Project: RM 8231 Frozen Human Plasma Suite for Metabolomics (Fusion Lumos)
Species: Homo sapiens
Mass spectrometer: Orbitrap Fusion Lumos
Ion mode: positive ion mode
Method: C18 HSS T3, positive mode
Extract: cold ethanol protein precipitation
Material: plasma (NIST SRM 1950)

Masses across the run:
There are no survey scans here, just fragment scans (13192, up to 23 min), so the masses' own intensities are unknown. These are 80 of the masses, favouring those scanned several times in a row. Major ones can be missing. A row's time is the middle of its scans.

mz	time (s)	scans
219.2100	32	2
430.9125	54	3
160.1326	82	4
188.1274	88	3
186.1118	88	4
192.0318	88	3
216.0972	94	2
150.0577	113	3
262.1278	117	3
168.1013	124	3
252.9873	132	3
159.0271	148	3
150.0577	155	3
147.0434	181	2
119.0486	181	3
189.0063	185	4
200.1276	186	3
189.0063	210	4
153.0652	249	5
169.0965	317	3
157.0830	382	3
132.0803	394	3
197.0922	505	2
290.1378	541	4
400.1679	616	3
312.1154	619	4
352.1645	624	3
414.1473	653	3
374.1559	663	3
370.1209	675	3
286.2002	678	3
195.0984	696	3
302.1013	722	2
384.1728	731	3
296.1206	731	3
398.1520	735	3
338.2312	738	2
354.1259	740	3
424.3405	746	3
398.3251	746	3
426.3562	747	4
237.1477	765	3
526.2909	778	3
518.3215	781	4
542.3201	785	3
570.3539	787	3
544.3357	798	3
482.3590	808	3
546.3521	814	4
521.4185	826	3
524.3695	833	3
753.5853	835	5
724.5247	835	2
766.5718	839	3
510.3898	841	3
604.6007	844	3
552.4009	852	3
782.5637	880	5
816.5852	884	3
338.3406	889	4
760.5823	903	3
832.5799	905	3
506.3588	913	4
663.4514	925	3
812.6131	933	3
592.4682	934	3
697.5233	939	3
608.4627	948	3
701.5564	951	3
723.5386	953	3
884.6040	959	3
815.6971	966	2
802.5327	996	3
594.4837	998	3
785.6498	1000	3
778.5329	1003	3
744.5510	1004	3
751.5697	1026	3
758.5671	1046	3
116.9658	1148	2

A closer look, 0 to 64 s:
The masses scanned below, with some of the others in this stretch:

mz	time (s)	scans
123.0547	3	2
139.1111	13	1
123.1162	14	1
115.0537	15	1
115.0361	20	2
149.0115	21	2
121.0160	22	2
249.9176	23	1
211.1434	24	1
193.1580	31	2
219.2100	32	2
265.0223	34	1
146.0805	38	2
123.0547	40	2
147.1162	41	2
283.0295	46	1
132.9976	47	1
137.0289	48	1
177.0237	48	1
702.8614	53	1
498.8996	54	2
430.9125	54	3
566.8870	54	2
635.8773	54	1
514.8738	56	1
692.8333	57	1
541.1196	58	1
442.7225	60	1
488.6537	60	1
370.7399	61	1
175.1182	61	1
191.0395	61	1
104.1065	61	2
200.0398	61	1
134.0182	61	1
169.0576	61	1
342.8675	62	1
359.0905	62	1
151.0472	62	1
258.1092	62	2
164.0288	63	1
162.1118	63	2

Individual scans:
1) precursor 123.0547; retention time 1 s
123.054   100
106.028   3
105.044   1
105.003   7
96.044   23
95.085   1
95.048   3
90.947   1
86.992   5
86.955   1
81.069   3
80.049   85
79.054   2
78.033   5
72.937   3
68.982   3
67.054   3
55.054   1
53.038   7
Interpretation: Nicotinamide, C6H6N2O, [M+H]+, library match (level 2). SMILES NC(=O)c1cccnc1 Could also be Isonicotinamide (NC(=O)c1ccncc1).
Peak assignments:
- 123.054 precursor
- 106.028 C6H4NO+ (loss of NH3)
- 105.044 C6H5N2+ (loss of H2O)
- 96.044 C5H6NO+ (loss of HCN)
- 80.049 C5H6N+ (loss of HNCO)
- 78.033 C5H4N+ (loss of CH3NO)
- 53.038 C4H5+ (loss of C2H2N2O)

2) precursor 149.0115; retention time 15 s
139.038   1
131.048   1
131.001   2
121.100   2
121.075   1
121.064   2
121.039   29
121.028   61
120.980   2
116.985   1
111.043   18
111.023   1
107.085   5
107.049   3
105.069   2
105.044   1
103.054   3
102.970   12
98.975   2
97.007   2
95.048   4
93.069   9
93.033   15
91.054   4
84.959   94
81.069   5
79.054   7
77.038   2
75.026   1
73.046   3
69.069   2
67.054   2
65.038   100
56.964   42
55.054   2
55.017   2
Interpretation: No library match. No formula scored well. Mass differences fit C2H6O to 102.970.

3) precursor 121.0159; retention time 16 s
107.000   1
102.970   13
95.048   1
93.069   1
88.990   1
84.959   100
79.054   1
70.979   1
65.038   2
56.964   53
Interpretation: Likely calcium adduct ion: CaC2H9O3+.

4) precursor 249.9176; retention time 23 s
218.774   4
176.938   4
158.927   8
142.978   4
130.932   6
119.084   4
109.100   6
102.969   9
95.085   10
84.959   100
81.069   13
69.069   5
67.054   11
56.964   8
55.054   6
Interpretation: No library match. No formula scored well.

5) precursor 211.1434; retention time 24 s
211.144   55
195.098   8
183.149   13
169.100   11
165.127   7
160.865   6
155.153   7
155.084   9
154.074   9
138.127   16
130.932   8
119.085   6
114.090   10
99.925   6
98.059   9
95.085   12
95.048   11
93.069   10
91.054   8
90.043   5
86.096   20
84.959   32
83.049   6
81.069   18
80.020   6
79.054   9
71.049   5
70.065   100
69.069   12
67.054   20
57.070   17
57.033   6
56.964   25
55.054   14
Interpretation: [M+H]+ of C11H18N2O2; probably Cyclo(proline-leucine), CC(C)CC1NC(=O)C2CCCN2C1=O or a near isomer. Class: Carboxylic acids and derivatives.
Peak assignments:
- 211.144 precursor
- 183.149 C10H19N2O+ (loss of CO)
- 155.153 C9H19N2+ (loss of C2O2)
- 138.127 C9H16N+ (loss of C2H3NO2)
- 119.085 C9H11+ (loss of C2H8N2O2)
- 114.090 C6H12NO+ (loss of C5H7NO)
- 98.059 C5H8NO+
- 95.085 C7H11+
- 95.048 C6H7O+
- 93.069 C7H9+
- 91.054 C7H7+
- 86.096 C5H12N+
- 83.049 C5H7O+
- 81.069 C6H9+
- 79.054 C6H7+
- 71.049 C4H7O+
- 70.065 C4H8N+
- 69.069 C5H9+
- 67.054 C5H7+
- 57.070 C4H9+
- 57.033 C3H5O+
- 55.054 C4H7+
Ranked candidates for C11H18N2O2 [M+H]+:
- Cyclo(proline-leucine), CC(C)CC1NC(=O)C2CCCN2C1=O 37%
- other 63%

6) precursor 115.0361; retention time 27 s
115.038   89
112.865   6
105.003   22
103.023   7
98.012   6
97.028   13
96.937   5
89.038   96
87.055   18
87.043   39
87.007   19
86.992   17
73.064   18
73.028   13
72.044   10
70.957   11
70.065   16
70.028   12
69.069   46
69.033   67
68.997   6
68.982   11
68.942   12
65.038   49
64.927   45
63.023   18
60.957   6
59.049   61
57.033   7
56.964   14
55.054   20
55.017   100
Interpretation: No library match. No formula scored well. Small ions: 73.028 C3H5O2+, 70.028 C3H4NO+, 59.049 C3H7O+.

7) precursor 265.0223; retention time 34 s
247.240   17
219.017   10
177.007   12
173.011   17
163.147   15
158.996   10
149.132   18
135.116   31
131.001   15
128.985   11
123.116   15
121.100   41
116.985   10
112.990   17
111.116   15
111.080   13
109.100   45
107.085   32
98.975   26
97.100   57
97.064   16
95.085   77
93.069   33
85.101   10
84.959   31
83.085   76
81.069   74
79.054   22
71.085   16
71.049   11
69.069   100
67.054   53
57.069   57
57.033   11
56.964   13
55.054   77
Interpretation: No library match. Candidate ion formulas, none certain: C9H14ClN2OS2+, score 0.19. Mass differences fit CH2O2 to 219.017, C6H12O6 to 84.959. Small ions: 71.049 C4H7O+, 57.069 C4H9+, 57.033 C3H5O+, 55.054 C4H7+.

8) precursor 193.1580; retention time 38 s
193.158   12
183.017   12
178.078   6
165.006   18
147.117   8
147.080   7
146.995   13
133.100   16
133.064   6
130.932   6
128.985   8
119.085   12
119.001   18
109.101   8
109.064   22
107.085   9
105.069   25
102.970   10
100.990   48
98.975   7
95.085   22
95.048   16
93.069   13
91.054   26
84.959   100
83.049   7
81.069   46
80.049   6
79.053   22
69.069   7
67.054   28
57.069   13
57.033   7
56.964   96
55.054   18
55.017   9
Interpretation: Ion formula C13H21O+; adduct and structure open. Much of the strong signal is not assigned to this ion.

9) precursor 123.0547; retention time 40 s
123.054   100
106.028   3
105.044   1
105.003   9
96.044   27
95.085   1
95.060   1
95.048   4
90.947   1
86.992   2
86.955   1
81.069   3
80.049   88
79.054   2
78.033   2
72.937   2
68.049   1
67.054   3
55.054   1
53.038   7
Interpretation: Neutral formula C6H6N2O ([M+H]+); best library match Nicotinamide, SMILES NC(=O)c1cccnc1. Could also be Isonicotinamide (NC(=O)c1ccncc1).
Peak assignments:
- 123.054 precursor
- 106.028 C6H4NO+ (loss of NH3)
- 105.044 C6H5N2+ (loss of H2O)
- 96.044 C5H6NO+ (loss of HCN)
- 80.049 C5H6N+ (loss of HNCO)
- 78.033 C5H4N+ (loss of CH3NO)
- 68.049 C4H6N+ (loss of C2HNO)
- 53.038 C4H5+ (loss of C2H2N2O)

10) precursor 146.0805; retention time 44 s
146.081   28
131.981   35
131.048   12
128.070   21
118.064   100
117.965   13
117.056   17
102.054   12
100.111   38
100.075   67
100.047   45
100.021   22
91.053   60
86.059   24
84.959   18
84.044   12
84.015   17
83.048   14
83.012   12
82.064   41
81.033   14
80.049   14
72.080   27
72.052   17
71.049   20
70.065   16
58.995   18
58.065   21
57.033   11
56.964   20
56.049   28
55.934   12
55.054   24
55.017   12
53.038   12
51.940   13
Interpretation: Ion formula C6H12NO3+; adduct and structure open. A better scan would help confirm this.

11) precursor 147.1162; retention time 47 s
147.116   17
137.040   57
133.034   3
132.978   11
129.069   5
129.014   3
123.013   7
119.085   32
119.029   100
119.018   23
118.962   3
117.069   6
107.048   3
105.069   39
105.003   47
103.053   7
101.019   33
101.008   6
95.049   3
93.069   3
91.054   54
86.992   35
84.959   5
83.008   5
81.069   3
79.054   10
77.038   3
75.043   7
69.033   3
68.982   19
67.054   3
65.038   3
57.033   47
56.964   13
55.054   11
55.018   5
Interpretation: Ion formula C11H15+; adduct and structure open. Much of the strong signal is not assigned to this ion.

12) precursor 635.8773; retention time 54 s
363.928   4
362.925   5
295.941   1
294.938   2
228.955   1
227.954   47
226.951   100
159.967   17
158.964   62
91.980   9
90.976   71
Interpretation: Reads as inorganic or metal-containing ion.

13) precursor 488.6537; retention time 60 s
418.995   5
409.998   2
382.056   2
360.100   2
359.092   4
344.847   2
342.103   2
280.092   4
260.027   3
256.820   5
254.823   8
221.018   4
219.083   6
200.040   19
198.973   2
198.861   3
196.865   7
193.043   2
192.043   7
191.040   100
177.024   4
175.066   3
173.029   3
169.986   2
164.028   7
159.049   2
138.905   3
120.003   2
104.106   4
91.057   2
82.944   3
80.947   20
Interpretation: Reads as inorganic or metal-containing ion. A better scan would help confirm this.

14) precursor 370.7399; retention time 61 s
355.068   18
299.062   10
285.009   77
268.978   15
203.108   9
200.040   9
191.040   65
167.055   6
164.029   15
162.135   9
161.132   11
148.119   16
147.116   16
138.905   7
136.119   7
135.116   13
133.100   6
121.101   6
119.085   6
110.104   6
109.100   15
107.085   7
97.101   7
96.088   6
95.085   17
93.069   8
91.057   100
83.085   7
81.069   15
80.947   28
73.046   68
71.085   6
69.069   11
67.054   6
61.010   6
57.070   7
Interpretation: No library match. No formula scored well. Small ions: 161.132 C12H17+, 147.116 C11H15+, 135.116 C10H15+, 133.100 C10H13+, 119.085 C9H11+, 109.100 C8H13+, 107.085 C8H11+, 97.101 C7H13+, 95.085 C7H11+, 93.069 C7H9+, 83.085 C6H11+, 81.069 C6H9+, 71.085 C5H11+, 69.069 C5H9+, 67.054 C5H7+, 57.070 C4H9+.

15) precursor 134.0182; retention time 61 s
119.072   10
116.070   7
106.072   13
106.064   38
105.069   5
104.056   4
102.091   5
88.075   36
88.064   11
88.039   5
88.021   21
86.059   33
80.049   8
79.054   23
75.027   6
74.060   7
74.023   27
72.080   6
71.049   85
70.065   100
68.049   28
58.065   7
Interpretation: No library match. No formula scored well.

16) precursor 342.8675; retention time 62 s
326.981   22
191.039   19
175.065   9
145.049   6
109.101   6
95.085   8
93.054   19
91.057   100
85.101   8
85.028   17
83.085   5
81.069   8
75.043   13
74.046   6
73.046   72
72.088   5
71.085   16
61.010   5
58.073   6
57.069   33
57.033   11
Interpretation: Reads as inorganic or metal-containing ion. A better scan would help confirm this.

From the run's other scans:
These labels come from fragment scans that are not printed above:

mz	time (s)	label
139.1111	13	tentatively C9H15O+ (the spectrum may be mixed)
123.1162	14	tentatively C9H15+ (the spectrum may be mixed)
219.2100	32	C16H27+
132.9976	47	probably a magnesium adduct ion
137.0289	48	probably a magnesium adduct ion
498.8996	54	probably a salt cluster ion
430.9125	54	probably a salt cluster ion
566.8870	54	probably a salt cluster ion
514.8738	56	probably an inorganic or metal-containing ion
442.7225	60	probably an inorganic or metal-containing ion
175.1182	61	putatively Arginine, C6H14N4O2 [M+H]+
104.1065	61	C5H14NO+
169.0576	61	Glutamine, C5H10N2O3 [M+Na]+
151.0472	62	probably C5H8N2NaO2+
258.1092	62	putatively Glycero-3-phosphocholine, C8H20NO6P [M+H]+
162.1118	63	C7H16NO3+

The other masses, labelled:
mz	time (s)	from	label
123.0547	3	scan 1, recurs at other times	putatively Nicotinamide or an isomer, C6H6N2O [M+H]+ (perhaps background, or a peak's tail)
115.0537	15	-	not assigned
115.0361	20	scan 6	not assigned
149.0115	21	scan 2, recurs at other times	not assigned (perhaps background, or a peak's tail)
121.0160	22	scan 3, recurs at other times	probably a calcium adduct ion (perhaps background, or a peak's tail)
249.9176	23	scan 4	not assigned
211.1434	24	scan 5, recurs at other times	likely Cyclo(proline-leucine) or an isomer, C11H18N2O2 [M+H]+ (perhaps background, or a peak's tail)
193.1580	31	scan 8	probably C13H21O+ (the spectrum may be mixed)
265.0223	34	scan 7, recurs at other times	not assigned (perhaps background, or a peak's tail)
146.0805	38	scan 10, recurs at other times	probably C6H12NO3+ (perhaps background, or a peak's tail)
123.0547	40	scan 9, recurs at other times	putatively Nicotinamide or an isomer, C6H6N2O [M+H]+ (perhaps background, or a peak's tail)
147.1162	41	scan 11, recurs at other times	probably C11H15+ (the spectrum may be mixed) (perhaps background, or a peak's tail)
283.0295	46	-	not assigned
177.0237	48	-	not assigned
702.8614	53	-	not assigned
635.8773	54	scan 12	probably an inorganic or metal-containing ion
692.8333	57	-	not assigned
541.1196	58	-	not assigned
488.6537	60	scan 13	probably an inorganic or metal-containing ion
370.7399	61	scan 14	not assigned
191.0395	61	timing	probably [M+2Na-H]+ of the molecule that gives 169.0576 (Glutamine)
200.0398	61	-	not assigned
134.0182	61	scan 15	not assigned
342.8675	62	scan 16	probably an inorganic or metal-containing ion
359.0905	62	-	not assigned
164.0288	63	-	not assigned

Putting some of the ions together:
- At 61 s, 2 masses probably come from one molecule, Glutamine (C5H10N2O3): 169.0576 [M+Na]+ and 191.0395 [M+2Na-H]+.